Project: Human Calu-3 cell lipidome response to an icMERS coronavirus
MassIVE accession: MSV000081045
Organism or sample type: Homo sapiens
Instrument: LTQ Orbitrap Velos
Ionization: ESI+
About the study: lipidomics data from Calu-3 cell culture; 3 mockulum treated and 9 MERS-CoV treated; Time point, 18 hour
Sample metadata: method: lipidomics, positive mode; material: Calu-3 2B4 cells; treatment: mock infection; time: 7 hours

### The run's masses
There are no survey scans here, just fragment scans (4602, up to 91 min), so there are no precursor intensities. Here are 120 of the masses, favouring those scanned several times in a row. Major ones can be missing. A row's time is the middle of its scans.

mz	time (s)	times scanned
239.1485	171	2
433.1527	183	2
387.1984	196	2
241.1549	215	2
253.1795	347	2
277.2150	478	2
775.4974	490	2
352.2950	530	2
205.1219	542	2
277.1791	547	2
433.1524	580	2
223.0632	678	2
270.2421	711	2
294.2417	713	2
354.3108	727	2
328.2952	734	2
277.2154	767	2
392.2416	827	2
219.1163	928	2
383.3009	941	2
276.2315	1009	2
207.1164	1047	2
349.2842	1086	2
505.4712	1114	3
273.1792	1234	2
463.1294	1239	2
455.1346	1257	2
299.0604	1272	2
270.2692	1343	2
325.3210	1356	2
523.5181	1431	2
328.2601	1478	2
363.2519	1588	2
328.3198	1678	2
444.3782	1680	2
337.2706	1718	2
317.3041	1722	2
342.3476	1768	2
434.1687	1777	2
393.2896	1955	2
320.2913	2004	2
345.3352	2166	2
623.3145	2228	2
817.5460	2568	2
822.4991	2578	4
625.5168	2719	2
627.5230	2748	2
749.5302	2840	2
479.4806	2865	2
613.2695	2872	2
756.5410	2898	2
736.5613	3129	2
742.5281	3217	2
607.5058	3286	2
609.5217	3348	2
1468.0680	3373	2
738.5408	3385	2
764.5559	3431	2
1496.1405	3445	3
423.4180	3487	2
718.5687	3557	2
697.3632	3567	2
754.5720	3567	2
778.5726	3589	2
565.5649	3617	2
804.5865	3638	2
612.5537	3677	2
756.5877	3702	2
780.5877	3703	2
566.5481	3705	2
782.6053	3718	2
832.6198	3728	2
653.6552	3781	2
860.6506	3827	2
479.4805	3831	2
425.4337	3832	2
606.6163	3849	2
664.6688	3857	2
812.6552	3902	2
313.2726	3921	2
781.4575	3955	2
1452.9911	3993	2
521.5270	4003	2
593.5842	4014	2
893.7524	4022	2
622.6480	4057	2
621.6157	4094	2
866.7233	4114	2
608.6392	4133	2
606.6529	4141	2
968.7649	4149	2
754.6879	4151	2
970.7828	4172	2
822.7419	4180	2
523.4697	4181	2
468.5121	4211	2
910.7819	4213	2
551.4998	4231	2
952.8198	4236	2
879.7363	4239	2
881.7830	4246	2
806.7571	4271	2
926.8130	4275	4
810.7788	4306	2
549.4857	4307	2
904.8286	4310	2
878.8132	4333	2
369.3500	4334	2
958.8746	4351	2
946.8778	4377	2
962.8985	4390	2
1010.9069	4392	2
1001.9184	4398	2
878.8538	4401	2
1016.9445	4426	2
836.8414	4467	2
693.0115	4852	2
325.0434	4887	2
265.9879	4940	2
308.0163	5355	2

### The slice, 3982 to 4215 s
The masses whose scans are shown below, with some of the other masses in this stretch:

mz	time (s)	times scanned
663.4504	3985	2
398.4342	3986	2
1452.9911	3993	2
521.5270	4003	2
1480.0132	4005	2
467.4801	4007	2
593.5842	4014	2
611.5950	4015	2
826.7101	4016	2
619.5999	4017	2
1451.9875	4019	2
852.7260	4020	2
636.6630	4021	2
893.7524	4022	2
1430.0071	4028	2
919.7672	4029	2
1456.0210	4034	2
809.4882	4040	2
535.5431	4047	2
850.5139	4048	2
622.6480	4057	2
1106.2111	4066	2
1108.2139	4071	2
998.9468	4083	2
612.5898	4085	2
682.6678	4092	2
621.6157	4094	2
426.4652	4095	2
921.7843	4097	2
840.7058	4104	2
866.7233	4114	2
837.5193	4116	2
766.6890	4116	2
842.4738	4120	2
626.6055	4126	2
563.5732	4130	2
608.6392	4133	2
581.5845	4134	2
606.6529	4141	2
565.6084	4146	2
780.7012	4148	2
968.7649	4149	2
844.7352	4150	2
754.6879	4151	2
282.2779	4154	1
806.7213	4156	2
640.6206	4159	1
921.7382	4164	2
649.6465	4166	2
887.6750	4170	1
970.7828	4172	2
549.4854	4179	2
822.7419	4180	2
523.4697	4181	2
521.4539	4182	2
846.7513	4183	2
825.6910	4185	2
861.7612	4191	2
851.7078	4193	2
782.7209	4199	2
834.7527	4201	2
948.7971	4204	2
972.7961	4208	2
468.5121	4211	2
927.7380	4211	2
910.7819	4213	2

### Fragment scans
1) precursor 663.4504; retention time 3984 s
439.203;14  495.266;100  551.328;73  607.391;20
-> Likely Tris(2,4-di-tert-butylphenyl)phosphate, CC(C)(C)c1ccc(OP(=O)(Oc2ccc(C(C)(C)C)cc2C(C)(C)C)Oc2ccc(C(C)(C)C)cc2C(C)(C)C)c(C(C)(C)C)c1 or a close isomer (C42H63O4P, [M+H]+). Estimated probability 0.75.
Assigned peaks: 607.391: C38H56O4P+ loss of C4H8 | 551.328: C34H48O4P+ loss of C8H16 | 495.266: C30H40O4P+ loss of C12H24 | 439.203: C26H32O4P+
Possible structures for C42H63O4P [M+H]+ (probability): 0.40 Tris(2,4-di-tert-butylphenyl)phosphate, CC(C)(C)c1ccc(OP(=O)(Oc2ccc(C(C)(C)C)cc2C(C)(C)C)Oc2ccc(C(C)(C)C)cc2C(C)(C)C)c(C(C)(C)C)c1 | 0.04 tris(3,5-ditert-butylphenyl) phosphate, CC(C)(C)c1cc(OP(=O)(Oc2cc(C(C)(C)C)cc(C(C)(C)C)c2)Oc2cc(C(C)(C)C)cc(C(C)(C)C)c2)cc(C(C)(C)C)c1 | 0.56 other

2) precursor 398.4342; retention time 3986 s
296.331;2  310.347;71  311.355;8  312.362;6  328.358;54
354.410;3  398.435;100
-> Composition C26H56NO+; not identified further. Estimated probability 0.99.
Assigned peaks: 398.435: C26H56NO+ precursor | 328.358: C21H46NO+ loss of C5H10 | 312.362: C21H46N+ loss of C5H10O | 310.347: C21H44N+ loss of C5H12O

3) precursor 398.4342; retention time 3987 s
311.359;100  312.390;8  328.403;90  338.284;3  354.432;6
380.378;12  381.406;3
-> Composition C26H56NO+; not identified further. A better scan would help confirm this. Much of the strong signal is not assigned to this ion.

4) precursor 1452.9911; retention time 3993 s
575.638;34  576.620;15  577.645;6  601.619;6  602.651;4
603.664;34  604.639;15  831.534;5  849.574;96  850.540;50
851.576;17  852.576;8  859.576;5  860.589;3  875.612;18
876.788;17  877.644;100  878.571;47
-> Ion formula probably C79H146NaO17P2+. What was isolated is the M+1 isotope of that ion.

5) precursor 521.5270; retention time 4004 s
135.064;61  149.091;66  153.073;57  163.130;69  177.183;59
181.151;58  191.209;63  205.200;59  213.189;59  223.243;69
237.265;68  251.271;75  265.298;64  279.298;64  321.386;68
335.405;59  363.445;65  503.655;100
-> Reads as inorganic or metal-containing ion. A better scan would help confirm this. Estimated probability 0.78.

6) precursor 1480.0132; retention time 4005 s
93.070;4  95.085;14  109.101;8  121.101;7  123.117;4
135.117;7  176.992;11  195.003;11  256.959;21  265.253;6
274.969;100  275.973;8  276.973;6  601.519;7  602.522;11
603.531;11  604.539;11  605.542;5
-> C81H148NaO17P2+; most likely C81H148O17P2 as [M+Na]+. No structure assigned. What was isolated is the M+2 isotope of that ion. Estimated probability 0.70.

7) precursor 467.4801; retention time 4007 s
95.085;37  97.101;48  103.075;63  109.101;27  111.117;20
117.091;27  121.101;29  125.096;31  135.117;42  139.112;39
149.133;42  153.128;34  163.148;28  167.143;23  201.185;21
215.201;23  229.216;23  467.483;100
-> C31H63O2+; most likely C31H62O2 as [M+H]+. No structure assigned. Estimated probability 0.76.
Assigned peaks: 467.483: C31H63O2+ precursor | 229.216: C14H29O2+ | 215.201: C13H27O2+ | 201.185: C12H25O2+ | 167.143: C11H19O+ | 163.148: C12H19+ | 153.128: C10H17O+ | 149.133: C11H17+ | 139.112: C9H15O+ | 135.117: C10H15+ | 125.096: C8H13O+ | 121.101: C9H13+ | 117.091: C6H13O2+ | 111.117: C8H15+ | 109.101: C8H13+ | 103.075: C5H11O2+ | 97.101: C7H13+ | 95.085: C7H11+
Possible structures for C31H62O2 [M+H]+ (probability): 0.12 Methyl triacontanoate, CCCCCCCCCCCCCCCCCCCCCCCCCCCCCC(=O)OC | 0.88 other

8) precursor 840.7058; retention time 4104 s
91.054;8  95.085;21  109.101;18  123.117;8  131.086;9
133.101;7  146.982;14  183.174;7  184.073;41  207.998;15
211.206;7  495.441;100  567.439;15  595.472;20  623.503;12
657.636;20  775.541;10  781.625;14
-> Level 3: TG 50:6 | C53H90O6 | [M+NH4]+. Sum composition; the individual chains are not resolved.
Assigned peaks: 657.636: C48H81+ loss of C5H13NO6 | 623.503: C41H67O4+ | 595.472: C39H63O4+ | 567.439: C37H59O4+ | 495.441: C31H59O4+ | 211.206: C14H27O+ | 183.174: C12H23O+ | 133.101: C10H13+ | 131.086: C10H11+ | 123.117: C9H15+ | 109.101: C8H13+ | 95.085: C7H11+ | 91.054: C7H7+

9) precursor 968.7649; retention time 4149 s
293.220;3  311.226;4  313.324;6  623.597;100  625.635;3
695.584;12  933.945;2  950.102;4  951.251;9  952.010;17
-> Ion formula probably C63H102NO6+.
Assigned peaks: 695.584: C45H77NO4+• | 623.597: C40H79O4+

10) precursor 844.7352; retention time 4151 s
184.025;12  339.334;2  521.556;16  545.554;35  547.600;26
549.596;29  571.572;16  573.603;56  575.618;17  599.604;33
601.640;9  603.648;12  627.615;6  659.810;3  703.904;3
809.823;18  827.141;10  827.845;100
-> Ion formula probably C53H98NO6+.

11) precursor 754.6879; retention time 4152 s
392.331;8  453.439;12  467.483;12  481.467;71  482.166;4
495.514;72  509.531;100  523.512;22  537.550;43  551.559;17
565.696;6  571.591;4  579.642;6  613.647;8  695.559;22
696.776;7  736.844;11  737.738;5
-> Ion formula probably C46H92NO6+. Estimated probability 0.55.
Assigned peaks: 509.531: C34H69O2+ | 495.514: C33H67O2+ | 467.483: C31H63O2+ | 392.331: C28H42N+

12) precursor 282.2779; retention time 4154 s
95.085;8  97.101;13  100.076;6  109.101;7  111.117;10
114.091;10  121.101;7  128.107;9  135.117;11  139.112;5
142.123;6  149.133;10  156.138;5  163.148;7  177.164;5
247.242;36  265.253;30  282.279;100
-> Tentatively the lipid FA 18:1 amide (C18H35NO, [M+H]+). Estimated probability 0.61.
Assigned peaks: 282.279: C18H36NO+ precursor | 265.253: C18H33O+ loss of NH3 | 247.242: C18H31+ loss of H2O + NH3 | 156.138: C9H18NO+ loss of C9H18 | 149.133: C11H17+ | 142.123: C8H16NO+ loss of C10H20 | 139.112: C9H15O+ loss of C9H21N | 135.117: C10H15+ | 128.107: C7H14NO+ loss of C11H22 | 121.101: C9H13+ | 114.091: C6H12NO+ loss of C12H24 | 111.117: C8H15+ loss of C10H21NO | 109.101: C8H13+ loss of C10H23NO | 100.076: C5H10NO+ loss of C13H26 | 97.101: C7H13+ loss of C11H23NO | 95.085: C7H11+ loss of C11H25NO

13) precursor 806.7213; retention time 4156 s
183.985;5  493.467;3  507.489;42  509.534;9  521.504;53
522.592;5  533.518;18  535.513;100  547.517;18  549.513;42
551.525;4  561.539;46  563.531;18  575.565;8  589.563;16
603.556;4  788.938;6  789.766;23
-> Composition C50H96NO6+; not identified further. A better scan would help confirm this.

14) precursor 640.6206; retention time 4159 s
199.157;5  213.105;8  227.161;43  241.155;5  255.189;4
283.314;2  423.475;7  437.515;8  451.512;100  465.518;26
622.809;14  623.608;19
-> Reads as inorganic or metal-containing ion. Estimated probability 0.80.

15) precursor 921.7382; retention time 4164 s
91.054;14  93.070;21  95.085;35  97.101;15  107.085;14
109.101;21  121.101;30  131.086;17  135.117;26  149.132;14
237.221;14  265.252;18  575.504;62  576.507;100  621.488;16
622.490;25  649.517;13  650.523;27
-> Fragments with one fitting formula: 149.132 C11H17+, 135.117 C10H15+, 131.086 C10H11+, 121.101 C9H13+, 109.101 C8H13+, 107.085 C8H11+, 97.101 C7H13+, 95.085 C7H11+, 93.070 C7H9+, 91.054 C7H7+. No formula scored well. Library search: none.

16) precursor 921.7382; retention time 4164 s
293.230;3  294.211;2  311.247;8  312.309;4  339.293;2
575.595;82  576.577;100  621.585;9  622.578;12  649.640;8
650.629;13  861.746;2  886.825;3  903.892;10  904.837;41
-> Ion formula probably C54H102N2O7P+. This ion alone may not settle the call.

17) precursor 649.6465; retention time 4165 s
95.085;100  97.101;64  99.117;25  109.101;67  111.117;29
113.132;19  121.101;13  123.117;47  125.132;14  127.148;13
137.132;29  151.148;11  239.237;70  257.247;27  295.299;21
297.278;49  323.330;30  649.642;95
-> Formula candidates: C43H85O3+, score 0.87. Top candidate: [M+H]+ of C43H84O3. Under C43H85O3+: fragment formulas: 323.330 C22H43O+, 297.278 C19H37O2+, 295.299 C20H39O+, 257.247 C16H33O2+, 239.237 C16H31O+, 151.148 C11H19+, 137.132 C10H17+, 127.148 C9H19+, 125.132 C9H17+, 123.117 C9H15+, 121.101 C9H13+, 113.132 C8H17+, 111.117 C8H15+, 109.101 C8H13+, 99.117 C7H15+, 97.101 C7H13+, 95.085 C7H11+. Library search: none.

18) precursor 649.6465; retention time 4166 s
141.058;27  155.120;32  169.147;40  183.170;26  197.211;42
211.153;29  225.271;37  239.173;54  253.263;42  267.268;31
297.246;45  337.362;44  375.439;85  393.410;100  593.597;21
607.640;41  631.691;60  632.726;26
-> Mass differences fit C2H2O to 607.640. No formula scored well. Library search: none.

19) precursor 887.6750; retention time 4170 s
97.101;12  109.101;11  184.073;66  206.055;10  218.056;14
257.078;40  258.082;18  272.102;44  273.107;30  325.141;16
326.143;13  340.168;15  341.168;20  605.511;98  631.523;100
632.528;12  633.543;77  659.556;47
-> Fragments with one fitting formula: 109.101 C8H13+, 97.101 C7H13+. No formula scored well. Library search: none.

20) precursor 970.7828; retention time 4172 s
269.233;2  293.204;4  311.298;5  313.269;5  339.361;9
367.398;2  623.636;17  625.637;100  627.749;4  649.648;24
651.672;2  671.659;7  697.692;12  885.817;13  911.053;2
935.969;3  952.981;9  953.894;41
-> Ion formula probably C63H104NO6+. Estimated probability 0.79.
Assigned peaks: 649.648: C43H85O3+

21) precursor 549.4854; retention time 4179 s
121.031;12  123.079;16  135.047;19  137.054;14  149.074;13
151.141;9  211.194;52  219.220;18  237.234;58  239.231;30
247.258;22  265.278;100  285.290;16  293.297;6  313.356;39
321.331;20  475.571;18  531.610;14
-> Composition C35H65O4+; not identified further. A better scan would help confirm this.

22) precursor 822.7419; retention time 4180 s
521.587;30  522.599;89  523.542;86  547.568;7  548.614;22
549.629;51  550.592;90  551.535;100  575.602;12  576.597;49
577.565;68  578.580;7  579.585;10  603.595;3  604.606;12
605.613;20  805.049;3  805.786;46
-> Ion formula probably C51H98NO6+. What was isolated is the M+2 isotope of that ion.

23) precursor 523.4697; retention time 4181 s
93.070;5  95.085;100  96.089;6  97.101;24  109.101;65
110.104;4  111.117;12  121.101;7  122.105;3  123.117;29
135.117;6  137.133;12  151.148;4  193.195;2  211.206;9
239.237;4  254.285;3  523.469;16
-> Ion formula probably C33H63O4+.
Assigned peaks: 523.469: C33H63O4+ precursor | 239.237: C16H31O+ | 211.206: C14H27O+ | 137.133: C10H17+ | 135.117: C10H15+ | 123.117: C9H15+ | 121.101: C9H13+ | 111.117: C8H15+ | 109.101: C8H13+ | 97.101: C7H13+ | 95.085: C7H11+ | 93.070: C7H9+

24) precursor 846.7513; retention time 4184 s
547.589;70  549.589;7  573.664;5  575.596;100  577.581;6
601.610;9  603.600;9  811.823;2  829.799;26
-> Ion formula probably C53H100NO6+. A better scan would help confirm this.

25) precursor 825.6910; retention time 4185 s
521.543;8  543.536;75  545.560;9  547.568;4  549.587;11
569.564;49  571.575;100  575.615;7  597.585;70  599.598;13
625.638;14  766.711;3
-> Composition C51H94NaO6+; not identified further. A better scan would help confirm this.

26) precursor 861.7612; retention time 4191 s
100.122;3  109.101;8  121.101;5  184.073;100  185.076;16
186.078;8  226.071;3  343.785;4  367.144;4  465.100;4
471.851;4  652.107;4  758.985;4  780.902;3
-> Fragments with one fitting formula: 121.101 C9H13+, 109.101 C8H13+. No formula scored well. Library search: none.

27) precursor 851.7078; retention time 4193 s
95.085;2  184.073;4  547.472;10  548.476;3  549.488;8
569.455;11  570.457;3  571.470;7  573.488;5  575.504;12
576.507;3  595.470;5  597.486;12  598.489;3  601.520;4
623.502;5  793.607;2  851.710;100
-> Fragments with one fitting formula: 95.085 C7H11+. No formula scored well. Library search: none.

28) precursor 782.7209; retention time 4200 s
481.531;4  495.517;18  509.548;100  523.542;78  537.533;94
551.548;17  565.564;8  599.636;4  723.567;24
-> Ion formula probably C48H96NO6+.

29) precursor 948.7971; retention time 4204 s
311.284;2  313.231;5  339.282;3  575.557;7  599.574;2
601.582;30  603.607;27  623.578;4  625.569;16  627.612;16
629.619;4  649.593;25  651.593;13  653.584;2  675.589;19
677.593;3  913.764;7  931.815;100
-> Ion formula probably C61H106NO6+.

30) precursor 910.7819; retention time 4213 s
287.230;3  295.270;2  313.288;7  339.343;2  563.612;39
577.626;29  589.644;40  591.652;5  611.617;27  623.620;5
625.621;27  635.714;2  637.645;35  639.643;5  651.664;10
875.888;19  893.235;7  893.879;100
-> Ion formula probably C58H104NO6+.

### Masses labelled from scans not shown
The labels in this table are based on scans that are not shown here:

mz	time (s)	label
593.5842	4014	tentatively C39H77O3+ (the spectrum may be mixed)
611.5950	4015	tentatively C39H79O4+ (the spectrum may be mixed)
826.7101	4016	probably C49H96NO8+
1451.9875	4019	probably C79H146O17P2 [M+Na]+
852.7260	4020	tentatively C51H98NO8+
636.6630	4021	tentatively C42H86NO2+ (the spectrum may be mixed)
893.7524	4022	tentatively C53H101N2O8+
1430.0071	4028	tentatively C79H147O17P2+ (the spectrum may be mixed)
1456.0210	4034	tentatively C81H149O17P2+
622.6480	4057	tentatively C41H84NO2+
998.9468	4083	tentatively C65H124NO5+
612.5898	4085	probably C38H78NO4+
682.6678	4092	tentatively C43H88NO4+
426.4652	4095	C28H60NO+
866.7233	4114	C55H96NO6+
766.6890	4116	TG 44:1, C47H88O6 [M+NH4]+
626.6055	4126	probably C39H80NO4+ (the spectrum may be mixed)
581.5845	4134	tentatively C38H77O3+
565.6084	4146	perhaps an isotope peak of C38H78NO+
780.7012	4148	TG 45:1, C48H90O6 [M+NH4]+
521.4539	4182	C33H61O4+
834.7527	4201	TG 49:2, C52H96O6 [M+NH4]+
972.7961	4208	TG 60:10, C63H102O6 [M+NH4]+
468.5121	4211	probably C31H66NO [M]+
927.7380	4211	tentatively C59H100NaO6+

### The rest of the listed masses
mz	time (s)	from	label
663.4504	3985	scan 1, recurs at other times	likely Tris(2,4-di-tert-butylphenyl)phosphate or an isomer, C42H63O4P [M+H]+, usually a lab contaminant (perhaps background, or a peak's tail)
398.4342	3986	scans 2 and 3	C26H56NO+
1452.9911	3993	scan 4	perhaps an isotope peak of C79H146NaO17P2+
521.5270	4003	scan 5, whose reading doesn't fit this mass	unlabelled
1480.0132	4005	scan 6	perhaps an isotope peak of C81H148NaO17P2+
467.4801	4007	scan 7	probably C31H62O2 [M+H]+
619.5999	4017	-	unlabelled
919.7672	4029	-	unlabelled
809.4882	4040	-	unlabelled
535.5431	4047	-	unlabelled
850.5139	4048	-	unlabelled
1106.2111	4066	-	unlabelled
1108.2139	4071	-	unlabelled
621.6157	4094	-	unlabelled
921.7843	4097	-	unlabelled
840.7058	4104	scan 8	TG 50:6, C53H90O6 [M+NH4]+
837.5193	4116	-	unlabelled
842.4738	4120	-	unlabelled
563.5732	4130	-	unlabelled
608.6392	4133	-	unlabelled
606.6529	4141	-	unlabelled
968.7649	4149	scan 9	tentatively C63H102NO6+
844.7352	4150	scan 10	tentatively C53H98NO6+
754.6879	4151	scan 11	tentatively C46H92NO6+
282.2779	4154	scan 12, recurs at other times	tentatively FA 18:1 amide, C18H35NO [M+H]+, usually a lab contaminant (perhaps background, or a peak's tail)
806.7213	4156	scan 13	probably C50H96NO6+
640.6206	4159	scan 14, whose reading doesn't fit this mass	unlabelled
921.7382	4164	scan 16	tentatively C54H102N2O7P+
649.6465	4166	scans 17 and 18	unlabelled
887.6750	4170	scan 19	unlabelled
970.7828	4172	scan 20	tentatively C63H104NO6+
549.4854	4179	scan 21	probably C35H65O4+
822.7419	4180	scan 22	perhaps an isotope peak of C51H98NO6+
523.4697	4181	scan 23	tentatively C33H63O4+
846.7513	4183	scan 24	tentatively C53H100NO6+
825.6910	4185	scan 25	probably C51H94NaO6+
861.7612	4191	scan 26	unlabelled
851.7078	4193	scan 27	unlabelled
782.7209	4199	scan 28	tentatively C48H96NO6+
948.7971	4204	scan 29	tentatively C61H106NO6+
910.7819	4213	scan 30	tentatively C58H104NO6+